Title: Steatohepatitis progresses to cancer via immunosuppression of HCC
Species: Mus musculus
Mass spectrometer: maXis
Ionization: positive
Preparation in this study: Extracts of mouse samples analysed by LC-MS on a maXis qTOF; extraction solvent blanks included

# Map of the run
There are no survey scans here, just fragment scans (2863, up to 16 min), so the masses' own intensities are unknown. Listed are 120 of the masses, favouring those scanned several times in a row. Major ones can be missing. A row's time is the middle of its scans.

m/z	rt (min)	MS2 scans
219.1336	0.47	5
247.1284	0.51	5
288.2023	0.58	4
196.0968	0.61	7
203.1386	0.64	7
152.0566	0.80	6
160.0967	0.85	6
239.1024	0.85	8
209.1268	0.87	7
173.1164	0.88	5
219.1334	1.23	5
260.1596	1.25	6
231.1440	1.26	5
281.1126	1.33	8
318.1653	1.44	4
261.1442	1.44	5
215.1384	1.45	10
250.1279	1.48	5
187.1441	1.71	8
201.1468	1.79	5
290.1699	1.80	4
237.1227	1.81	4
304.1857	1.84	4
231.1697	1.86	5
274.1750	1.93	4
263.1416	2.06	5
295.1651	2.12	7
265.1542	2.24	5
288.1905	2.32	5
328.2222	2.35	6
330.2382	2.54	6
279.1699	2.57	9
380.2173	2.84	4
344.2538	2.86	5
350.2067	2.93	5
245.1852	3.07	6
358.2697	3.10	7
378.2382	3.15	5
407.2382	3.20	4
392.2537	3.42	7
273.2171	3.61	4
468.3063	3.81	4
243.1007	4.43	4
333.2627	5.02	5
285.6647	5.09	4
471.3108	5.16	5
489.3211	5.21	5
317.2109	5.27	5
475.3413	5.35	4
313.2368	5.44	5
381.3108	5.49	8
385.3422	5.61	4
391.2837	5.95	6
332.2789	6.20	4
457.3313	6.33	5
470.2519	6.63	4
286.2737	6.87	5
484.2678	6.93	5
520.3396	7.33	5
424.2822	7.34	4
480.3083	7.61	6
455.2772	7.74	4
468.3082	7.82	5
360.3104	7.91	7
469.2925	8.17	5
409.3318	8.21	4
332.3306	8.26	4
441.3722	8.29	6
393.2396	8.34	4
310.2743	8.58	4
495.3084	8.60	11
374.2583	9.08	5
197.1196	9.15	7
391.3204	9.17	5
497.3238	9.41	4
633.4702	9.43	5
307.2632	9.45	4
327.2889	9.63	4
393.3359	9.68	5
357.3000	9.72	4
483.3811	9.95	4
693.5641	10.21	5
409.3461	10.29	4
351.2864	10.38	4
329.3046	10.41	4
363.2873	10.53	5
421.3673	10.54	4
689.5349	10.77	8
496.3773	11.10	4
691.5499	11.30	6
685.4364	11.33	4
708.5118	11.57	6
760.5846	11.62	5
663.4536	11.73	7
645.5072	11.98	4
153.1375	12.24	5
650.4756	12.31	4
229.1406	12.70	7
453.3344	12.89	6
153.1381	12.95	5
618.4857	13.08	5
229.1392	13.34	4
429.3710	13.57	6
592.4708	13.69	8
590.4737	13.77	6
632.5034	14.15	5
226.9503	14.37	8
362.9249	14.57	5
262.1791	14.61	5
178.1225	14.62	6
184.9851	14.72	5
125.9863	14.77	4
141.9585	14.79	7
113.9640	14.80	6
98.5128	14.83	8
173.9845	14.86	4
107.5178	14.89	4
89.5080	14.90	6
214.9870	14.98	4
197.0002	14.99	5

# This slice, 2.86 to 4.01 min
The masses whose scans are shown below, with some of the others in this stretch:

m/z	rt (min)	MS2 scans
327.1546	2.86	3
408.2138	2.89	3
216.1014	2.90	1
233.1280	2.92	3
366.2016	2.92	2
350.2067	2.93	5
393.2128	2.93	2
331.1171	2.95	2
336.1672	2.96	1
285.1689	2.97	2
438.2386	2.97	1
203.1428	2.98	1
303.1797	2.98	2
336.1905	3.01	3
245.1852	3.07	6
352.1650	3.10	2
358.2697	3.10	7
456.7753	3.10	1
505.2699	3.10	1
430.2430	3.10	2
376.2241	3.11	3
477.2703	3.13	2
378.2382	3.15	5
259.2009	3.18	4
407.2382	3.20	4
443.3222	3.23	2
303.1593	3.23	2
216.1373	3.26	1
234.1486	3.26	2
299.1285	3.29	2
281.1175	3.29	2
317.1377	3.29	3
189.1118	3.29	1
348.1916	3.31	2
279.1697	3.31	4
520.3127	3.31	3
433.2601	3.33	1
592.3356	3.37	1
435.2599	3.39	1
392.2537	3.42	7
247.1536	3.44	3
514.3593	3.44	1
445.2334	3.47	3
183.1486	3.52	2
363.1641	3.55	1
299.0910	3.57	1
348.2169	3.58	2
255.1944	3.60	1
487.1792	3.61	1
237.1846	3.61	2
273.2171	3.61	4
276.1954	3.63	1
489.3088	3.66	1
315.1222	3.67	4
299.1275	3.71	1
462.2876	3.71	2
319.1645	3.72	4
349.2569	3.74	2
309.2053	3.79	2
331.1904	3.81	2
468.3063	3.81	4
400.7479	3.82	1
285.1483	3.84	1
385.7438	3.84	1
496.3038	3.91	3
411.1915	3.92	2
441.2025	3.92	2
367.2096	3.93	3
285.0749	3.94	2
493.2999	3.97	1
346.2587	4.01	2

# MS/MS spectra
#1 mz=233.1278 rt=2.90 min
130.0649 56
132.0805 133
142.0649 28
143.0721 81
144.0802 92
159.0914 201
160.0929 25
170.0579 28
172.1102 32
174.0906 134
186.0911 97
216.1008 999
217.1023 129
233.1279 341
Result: [M+H]+, C13H16N2O2, C(N)(Cc1c[nH]c2ccccc12)C(=O)OCC, Tryptophan ethyl ester [level 2]. (Organic acids and derivatives / Carboxylic acids and derivatives).
Annotated peaks: 233.1279 C13H17N2O2+ (precursor); 216.1008 C13H14NO2+ (NH3 lost); 174.0906 C11H12NO+ (C2H5NO lost); 159.0914 C10H11N2+ tryptophan immonium; 144.0802 C10H10N+ (C3H7NO2 lost); 132.0805 C9H10N+ (piece *Cc1c[nH]c2ccccc12); 130.0649 C9H8N+ indolylmethyl (quinolinium)

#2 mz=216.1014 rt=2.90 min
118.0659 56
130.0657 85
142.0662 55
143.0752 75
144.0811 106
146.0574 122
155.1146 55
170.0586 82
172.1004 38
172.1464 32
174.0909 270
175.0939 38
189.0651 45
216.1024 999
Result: Elutes with scan 1, and together they fit one molecule, C13H16N2O2, as [M+H]+ there and [M+H-NH3]+ here. So this ion is probably C13H14NO2+.

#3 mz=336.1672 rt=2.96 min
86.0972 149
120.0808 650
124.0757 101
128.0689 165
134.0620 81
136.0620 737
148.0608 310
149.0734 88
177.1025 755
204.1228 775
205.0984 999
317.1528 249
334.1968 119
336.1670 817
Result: Small ions: 124.0757 C7H10NO+, 120.0808 C8H10N+.

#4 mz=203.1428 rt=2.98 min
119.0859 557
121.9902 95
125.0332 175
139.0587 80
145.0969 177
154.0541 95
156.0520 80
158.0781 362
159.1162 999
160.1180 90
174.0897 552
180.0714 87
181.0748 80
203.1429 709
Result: Ion formula C14H19O+; adduct and structure open. (p = 0.90).
Annotated peaks: 203.1429 C14H19O+ (precursor); 159.1162 C12H15+ (C2H4O lost); 119.0859 C9H11+ (C5H8O lost)

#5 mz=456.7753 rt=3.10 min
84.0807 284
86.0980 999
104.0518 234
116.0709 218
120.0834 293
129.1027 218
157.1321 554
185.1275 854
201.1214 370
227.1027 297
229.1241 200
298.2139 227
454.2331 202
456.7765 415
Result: Small ions: 129.1027 C6H13N2O+, 116.0709 C5H10NO2+, 84.0807 C5H10N+.

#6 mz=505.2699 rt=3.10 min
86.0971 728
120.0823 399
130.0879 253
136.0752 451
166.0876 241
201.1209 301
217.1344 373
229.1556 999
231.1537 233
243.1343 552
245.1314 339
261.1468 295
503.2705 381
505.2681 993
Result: Not annotated.

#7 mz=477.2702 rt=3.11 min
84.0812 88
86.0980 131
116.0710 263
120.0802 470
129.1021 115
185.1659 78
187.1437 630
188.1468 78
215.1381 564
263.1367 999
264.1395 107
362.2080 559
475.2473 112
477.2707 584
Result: Likely formula C24H36N4O6 ([M+H]+, ion C24H37N4O6+). (p = 0.96). Likely class: Polypeptides.
Annotated peaks: 477.2707 C24H37N4O6+ (precursor); 215.1381 C10H19N2O3+; 187.1437 C9H19N2O2+; 129.1021 C6H13N2O+; 120.0802 C8H10N+; 116.0710 C5H10NO2+; 84.0812 C5H10N+
Chance of each structure for C24H36N4O6 [M+H]+: CCC(C)C(NC(=O)C(N)C(C)O)C(=O)NC(Cc1ccccc1)C(=O)N1CCCC1C(=O)O (in silico) 0.11; CC(C)CC(NC(=O)C(N)C(C)O)C(=O)NC(Cc1ccccc1)C(=O)N1CCCC1C(=O)O (in silico) 0.06; none of these 0.83

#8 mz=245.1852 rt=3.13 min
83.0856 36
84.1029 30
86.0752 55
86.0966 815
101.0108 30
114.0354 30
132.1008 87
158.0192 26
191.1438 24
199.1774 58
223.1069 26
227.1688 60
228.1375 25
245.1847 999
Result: Likely formula C12H24N2O3 ([M+H]+, ion C12H25N2O3+). (p = 0.97). Likely class: Carboxylic acids and derivatives.
Annotated peaks: 245.1847 C12H25N2O3+ (precursor); 132.1008 C6H14NO2+ (C6H11NO lost); 86.0966 C5H12N+ (C7H13NO3 lost); 83.0856 C6H11+ (C6H14N2O3 lost)
Chance of each structure for C12H24N2O3 [M+H]+: Leucylleucine, CC(C)CC(N)C(=O)NC(CC(C)C)C(=O)O 0.26; H-Leu-Ile-OH, CCC(C)C(NC(=O)C(N)CC(C)C)C(=O)O 0.06; H-Ile-Leu-OH, CCC(C)C(N)C(=O)NC(CC(C)C)C(=O)O 0.04; none of these 0.64

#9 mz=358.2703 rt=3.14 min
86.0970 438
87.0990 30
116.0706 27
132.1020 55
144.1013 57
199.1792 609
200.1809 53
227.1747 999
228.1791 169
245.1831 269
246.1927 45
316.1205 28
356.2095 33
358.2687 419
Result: Likely formula C18H35N3O4 ([M+H]+, ion C18H36N3O4+). (p = 0.98).
Annotated peaks: 358.2687 C18H36N3O4+ (precursor); 227.1747 C12H23N2O2+ (C6H13NO2 lost); 199.1792 C11H23N2O+ (C7H13NO3 lost); 144.1013 C7H14NO2+; 132.1020 C6H14NO2+; 86.0970 C5H12N+

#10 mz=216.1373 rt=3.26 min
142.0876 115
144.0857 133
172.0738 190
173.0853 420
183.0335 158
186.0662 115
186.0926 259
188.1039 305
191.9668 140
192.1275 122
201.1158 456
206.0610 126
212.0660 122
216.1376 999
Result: Best ion formula, uncertain: C14H18NO+. A better scan would help confirm this. Much of the strong signal is not assigned to this ion.

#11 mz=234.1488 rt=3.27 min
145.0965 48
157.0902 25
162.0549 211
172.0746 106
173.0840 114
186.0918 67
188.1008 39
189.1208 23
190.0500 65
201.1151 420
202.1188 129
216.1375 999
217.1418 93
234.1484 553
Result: Ion formula C14H20NO2+; adduct and structure open. (p = 1.00). Likely class: Indoles and derivatives.
Annotated peaks: 234.1484 C14H20NO2+ (precursor); 216.1375 C14H18NO+ (H2O lost); 201.1151 C13H15NO+•; 186.0918 C12H12NO+; 173.0840 C11H11NO+•; 172.0746 C11H10NO+; 162.0549 C9H8NO2+ (C5H12 lost)

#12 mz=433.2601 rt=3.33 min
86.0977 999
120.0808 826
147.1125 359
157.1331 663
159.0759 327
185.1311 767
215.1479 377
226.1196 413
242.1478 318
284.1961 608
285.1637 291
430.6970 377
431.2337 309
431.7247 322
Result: Small ions: 159.0759 C6H11N2O3+, 157.1331 C8H17N2O+, 147.1125 C6H15N2O2+, 120.0808 C8H10N+.

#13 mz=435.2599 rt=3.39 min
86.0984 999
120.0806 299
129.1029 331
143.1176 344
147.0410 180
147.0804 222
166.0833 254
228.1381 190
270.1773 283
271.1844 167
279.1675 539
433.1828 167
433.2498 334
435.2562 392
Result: Small ions: 143.1176 C7H15N2O+, 120.0806 C8H10N+.

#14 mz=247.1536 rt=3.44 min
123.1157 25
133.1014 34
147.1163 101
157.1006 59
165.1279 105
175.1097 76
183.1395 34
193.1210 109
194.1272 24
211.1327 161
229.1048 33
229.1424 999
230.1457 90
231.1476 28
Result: Likely formula C12H22O5 ([M+H]+, ion C12H23O5+). (p = 0.98).
Annotated peaks: 229.1424 C12H21O4+ (H2O lost); 211.1327 C12H19O3+ (2 H2O lost); 193.1210 C12H17O2+ (3 H2O lost); 165.1279 C11H17O+; 157.1006 C12H13+; 147.1163 C11H15+

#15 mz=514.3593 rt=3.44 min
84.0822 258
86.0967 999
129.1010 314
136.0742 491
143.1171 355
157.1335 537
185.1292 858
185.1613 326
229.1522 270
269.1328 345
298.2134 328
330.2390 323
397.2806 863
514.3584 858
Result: Best ion formula, uncertain: C25H48N5O6+. (p = 0.59).
Annotated peaks: 514.3584 C25H48N5O6+ (precursor); 397.2806 C20H37N4O4+ (C5H11NO2 lost); 330.2390 C16H32N3O4+ (C9H16N2O2 lost); 269.1328 C21H17+; 157.1335 C8H17N2O+; 143.1171 C7H15N2O+; 136.0742 C6H8N4+•; 86.0967 C5H12N+
Chance of each structure for C25H47N5O6 [M+H]+: CCC(NC(=O)C(NC(=O)C(N)C(C)C)C(C)C)C(=O)NC(CC(C)C)C(=O)NC(C(=O)O)C(C)C 0.08; CCC(C)C(NC(=O)C(C)NC(=O)C(NC(=O)C(N)CC(C)C)C(C)C)C(=O)NC(C(=O)O)C(C)C (in silico) 0.04; none of these 0.88

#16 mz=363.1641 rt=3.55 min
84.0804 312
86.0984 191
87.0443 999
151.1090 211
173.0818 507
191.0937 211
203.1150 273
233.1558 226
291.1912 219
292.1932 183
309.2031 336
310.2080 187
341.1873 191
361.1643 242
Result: Small ions: 173.0818 C9H9N4+, 87.0443 C4H7O2+, 84.0804 C5H10N+.

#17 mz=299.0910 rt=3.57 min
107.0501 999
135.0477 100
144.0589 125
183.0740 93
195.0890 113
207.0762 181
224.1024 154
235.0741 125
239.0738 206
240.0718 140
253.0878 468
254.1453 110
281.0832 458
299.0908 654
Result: Ion formula C17H15O5+; adduct and structure open.

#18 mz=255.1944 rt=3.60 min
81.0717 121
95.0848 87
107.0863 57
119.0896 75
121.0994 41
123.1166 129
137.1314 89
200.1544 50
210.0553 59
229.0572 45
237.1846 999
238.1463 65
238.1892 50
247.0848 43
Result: Likely formula C15H26O3 ([M+H]+, ion C15H27O3+). (p = 0.71).
Annotated peaks: 237.1846 C15H25O2+ (H2O lost); 137.1314 C10H17+ (C5H10O3 lost); 123.1166 C9H15+ (C6H12O3 lost); 107.0863 C8H11+ (C7H16O3 lost); 95.0848 C7H11+ (C8H16O3 lost)

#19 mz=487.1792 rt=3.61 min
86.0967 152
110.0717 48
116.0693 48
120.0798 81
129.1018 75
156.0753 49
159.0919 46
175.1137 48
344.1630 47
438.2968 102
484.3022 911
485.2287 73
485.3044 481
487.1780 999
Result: Small ions: 159.0919 C10H11N2+, 120.0798 C8H10N+, 86.0967 C5H12N+.

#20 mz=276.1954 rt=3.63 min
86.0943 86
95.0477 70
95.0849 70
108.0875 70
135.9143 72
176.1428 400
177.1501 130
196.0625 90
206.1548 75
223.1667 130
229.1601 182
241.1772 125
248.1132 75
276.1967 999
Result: Likely formula C17H25NO2 ([M+H]+, ion C17H26NO2+).

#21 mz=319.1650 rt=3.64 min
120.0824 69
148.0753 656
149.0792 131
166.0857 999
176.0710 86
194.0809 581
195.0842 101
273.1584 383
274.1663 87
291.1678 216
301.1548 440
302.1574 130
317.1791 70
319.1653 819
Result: Likely formula C17H22N2O4 ([M+H]+, ion C17H23N2O4+). (p = 0.94).
Annotated peaks: 319.1653 C17H23N2O4+ (precursor); 301.1548 C17H21N2O3+ (H2O lost); 273.1584 C16H21N2O2+ (CH2O2 lost); 194.0809 C10H12NO3+ (C7H11NO lost); 176.0710 C10H10NO2+ (C7H13NO2 lost); 166.0857 C9H12NO2+ (C8H11NO2 lost); 148.0753 C9H10NO+ (C8H13NO3 lost)

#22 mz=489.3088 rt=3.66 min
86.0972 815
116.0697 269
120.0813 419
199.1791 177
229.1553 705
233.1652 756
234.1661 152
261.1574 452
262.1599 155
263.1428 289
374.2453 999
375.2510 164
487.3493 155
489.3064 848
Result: Likely formula C26H40N4O5 ([M+H]+, ion C26H41N4O5+). (p = 0.94). Likely class: Polypeptides.
Annotated peaks: 489.3064 C26H41N4O5+ (precursor); 263.1428 C19H19O+; 233.1652 C14H21N2O+; 229.1553 C11H21N2O3+; 199.1791 C11H23N2O+; 120.0813 C8H10N+; 116.0697 C5H10NO2+; 86.0972 C5H12N+

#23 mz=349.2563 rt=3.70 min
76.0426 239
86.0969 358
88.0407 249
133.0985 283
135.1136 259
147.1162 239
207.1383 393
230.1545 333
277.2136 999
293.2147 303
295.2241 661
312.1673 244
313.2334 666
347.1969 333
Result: Mass differences fit 3 H2O to 295.2241. Small ions: 147.1162 C11H15+, 86.0969 C5H12N+.

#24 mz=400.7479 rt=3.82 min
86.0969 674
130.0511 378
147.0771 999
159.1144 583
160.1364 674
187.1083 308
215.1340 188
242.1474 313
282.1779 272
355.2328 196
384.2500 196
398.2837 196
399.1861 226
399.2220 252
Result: Small ions: 86.0969 C5H12N+.

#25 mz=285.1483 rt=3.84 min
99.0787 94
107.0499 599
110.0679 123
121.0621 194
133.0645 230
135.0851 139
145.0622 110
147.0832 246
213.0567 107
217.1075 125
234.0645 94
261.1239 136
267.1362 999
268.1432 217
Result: Ion formula C18H21O3+; adduct and structure open. (p = 0.98).
Annotated peaks: 267.1362 C18H19O2+ (H2O lost); 133.0645 C9H9O+ (C9H12O2 lost); 107.0499 C7H7O+ (C11H14O2 lost)

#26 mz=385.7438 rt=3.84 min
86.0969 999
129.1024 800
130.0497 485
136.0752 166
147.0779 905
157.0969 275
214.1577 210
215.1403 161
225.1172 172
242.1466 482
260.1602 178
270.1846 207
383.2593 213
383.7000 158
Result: Small ions: 157.0969 C7H13N2O2+, 130.0497 C5H8NO3+, 129.1024 C6H13N2O+, 86.0969 C5H12N+.

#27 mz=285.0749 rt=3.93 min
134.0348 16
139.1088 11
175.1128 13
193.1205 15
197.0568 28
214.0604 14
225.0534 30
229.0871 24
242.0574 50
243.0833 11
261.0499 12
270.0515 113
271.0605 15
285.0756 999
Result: Ion formula C16H13O5+; adduct and structure open. (p = 1.00).
Annotated peaks: 285.0756 C16H13O5+ (precursor); 271.0605 C15H11O5+ (CH2 lost); 270.0515 C15H10O5+•; 242.0574 C14H10O4+•; 225.0534 C14H9O3+ (C2H4O2 lost)
Chance of each structure for C16H12O5 [M+H]+: Glycitein, COc1cc2c(=O)c(-c3ccc(O)cc3)coc2cc1O 0.07; biochanin A, COc1ccc(-c2coc3cc(O)cc(O)c3c2=O)cc1 0.05; Physcion, COc1cc(O)c2c(c1)C(=O)c1cc(C)cc(O)c1C2=O 0.04; none of these 0.84

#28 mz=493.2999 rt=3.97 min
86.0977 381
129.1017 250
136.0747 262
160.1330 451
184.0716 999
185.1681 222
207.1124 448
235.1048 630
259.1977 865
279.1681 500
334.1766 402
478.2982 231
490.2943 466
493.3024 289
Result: Small ions: 160.1330 C8H18NO2+.

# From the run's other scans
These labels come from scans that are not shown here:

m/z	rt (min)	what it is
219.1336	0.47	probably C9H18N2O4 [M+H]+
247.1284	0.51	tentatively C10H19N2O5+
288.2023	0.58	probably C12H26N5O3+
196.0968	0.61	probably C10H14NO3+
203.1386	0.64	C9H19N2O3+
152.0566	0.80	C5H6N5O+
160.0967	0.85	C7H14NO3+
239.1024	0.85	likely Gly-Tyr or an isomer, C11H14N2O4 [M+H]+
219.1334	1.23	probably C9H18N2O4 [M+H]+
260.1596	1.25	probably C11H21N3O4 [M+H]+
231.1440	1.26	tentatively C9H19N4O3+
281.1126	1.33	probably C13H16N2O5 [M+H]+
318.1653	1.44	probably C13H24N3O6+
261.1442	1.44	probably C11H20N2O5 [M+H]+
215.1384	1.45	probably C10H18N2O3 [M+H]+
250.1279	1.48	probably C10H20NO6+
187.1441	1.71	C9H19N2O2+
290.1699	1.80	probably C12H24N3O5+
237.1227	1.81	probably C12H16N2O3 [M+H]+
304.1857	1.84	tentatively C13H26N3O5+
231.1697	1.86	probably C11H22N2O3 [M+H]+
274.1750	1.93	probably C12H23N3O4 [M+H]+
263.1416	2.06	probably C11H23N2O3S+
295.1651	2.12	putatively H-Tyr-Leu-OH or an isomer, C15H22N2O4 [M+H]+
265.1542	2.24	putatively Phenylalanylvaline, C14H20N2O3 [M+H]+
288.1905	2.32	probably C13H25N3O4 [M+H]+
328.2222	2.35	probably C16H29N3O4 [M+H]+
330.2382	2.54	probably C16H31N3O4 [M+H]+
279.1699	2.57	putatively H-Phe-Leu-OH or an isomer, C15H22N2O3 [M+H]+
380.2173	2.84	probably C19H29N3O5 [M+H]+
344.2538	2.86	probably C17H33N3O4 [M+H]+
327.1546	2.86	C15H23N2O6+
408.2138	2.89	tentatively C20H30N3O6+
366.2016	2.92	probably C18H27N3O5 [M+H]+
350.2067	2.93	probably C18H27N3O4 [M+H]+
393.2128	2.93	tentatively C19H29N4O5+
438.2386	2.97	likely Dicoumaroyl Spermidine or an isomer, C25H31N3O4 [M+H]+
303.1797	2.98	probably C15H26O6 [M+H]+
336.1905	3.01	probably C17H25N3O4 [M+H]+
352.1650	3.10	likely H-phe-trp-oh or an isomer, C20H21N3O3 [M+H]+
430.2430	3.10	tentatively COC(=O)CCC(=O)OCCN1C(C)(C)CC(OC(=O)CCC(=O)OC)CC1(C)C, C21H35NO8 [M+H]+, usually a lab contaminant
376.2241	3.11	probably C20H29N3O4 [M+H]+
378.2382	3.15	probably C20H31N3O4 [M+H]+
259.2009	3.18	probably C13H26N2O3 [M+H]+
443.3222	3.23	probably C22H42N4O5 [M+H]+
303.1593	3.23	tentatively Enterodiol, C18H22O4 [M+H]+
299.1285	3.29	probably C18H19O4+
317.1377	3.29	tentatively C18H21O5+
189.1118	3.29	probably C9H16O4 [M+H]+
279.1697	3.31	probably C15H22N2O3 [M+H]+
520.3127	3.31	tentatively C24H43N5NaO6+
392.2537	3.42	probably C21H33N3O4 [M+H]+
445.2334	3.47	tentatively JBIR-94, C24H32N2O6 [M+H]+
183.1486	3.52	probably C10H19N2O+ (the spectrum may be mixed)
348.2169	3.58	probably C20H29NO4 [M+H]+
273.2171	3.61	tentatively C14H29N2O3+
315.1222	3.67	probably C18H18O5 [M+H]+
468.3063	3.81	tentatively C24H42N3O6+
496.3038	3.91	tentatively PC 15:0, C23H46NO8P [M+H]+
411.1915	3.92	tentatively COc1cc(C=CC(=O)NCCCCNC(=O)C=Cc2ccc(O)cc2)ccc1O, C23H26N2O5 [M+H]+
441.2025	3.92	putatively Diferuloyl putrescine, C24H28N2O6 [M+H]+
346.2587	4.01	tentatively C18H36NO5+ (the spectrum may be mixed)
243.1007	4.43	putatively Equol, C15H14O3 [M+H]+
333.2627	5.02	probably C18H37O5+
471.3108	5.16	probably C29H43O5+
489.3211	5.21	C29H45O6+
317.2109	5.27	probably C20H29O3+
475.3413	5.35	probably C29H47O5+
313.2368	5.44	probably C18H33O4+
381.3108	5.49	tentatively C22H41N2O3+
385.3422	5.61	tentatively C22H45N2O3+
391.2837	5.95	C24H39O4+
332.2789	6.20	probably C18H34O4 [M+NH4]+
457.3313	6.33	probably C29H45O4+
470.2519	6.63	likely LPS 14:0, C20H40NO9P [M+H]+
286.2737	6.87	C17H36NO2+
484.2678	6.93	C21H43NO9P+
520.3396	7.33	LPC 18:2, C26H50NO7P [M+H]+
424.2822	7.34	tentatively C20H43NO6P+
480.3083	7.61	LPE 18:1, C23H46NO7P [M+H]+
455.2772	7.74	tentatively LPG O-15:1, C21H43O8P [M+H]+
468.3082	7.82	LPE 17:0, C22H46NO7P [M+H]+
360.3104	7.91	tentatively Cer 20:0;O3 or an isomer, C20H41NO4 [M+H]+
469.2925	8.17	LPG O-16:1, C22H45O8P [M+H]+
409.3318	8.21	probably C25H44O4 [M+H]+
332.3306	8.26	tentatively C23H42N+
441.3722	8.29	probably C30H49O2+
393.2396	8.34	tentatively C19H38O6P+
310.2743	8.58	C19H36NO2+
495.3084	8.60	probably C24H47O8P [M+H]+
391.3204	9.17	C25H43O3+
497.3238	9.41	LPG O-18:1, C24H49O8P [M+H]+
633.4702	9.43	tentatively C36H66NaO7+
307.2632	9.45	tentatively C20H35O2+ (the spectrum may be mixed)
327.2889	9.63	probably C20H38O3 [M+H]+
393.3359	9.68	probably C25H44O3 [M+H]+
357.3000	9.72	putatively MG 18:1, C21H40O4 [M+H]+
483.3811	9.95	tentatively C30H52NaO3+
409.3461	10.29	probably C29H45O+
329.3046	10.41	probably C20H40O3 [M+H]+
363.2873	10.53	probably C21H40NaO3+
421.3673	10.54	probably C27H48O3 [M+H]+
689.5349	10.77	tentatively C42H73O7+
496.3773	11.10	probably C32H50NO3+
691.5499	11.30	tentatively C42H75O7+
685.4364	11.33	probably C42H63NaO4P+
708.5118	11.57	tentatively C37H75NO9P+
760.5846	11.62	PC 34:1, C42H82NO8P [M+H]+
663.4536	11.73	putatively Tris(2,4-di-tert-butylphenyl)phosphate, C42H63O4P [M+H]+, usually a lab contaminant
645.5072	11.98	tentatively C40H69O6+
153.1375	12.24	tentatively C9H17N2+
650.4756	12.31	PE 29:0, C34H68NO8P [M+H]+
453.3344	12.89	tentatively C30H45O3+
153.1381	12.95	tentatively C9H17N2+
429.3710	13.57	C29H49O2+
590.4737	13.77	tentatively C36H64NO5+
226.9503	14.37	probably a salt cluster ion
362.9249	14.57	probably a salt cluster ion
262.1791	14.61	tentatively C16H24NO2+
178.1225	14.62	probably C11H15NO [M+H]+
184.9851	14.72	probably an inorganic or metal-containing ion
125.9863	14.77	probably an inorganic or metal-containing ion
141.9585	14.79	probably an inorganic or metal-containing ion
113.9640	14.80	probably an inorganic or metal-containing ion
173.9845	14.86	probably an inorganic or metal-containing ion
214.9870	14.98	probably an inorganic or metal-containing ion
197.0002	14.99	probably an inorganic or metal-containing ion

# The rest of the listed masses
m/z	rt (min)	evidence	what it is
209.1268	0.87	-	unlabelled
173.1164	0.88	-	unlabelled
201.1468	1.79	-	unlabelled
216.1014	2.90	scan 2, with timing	probably [M+H-NH3]+ of the molecule that gives 233.1280 (putatively Tryptophan ethyl ester)
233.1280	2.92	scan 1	putatively Tryptophan ethyl ester, C13H16N2O2 [M+H]+
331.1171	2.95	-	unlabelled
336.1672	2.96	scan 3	unlabelled
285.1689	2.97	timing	probably [M+H-H2O]+ of the molecule that gives 303.1797 (C15H26O6)
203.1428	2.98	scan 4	C14H19O+
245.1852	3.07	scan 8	probably C12H24N2O3 [M+H]+
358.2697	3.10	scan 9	probably C18H35N3O4 [M+H]+
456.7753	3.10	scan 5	unlabelled
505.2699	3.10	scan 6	unlabelled
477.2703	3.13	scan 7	probably C24H36N4O6 [M+H]+
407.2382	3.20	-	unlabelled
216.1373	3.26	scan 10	tentatively C14H18NO+ (the spectrum may be mixed)
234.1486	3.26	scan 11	C14H20NO2+
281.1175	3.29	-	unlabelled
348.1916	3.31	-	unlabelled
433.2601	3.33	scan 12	unlabelled
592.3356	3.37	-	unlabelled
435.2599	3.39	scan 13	unlabelled
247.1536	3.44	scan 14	probably C12H22O5 [M+H]+
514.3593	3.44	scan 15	tentatively C25H48N5O6+
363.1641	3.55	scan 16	unlabelled
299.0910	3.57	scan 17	probably C17H15O5+
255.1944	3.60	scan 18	probably C15H26O3 [M+H]+
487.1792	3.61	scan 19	unlabelled
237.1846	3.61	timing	probably [M+H-H2O]+ of the molecule that gives 255.1944 (C15H26O3)
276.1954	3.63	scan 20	probably C17H25NO2 [M+H]+
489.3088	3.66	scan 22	probably C26H40N4O5 [M+H]+
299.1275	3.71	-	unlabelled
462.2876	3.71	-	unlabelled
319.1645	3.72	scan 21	probably C17H22N2O4 [M+H]+
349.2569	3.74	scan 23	unlabelled
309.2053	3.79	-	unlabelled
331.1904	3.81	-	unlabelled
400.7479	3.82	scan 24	unlabelled
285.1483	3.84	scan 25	C18H21O3+
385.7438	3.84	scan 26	unlabelled
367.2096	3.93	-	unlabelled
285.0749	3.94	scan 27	C16H13O5+
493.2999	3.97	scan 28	unlabelled
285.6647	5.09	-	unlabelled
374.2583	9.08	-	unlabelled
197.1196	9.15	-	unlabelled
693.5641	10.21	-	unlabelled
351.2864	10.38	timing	probably [M+Na]+ of the molecule that gives 329.3046 (C20H40O3)
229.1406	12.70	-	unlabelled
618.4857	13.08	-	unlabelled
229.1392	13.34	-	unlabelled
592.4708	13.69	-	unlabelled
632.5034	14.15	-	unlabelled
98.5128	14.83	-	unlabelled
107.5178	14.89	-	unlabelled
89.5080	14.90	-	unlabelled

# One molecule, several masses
- At 2.92 min, 2 masses probably come from one molecule, putatively Tryptophan ethyl ester (C13H16N2O2): 233.1280 [M+H]+ and 216.1014 [M+H-NH3]+.
- At 2.98 min, 2 masses probably come from one molecule, C15H26O6: 303.1797 [M+H]+ and 285.1689 [M+H-H2O]+.
- At 3.60 min, 2 masses probably come from one molecule, C15H26O3: 255.1944 [M+H]+ and 237.1846 [M+H-H2O]+.
- At 10.41 min, 2 masses probably come from one molecule, C20H40O3: 329.3046 [M+H]+ and 351.2864 [M+Na]+.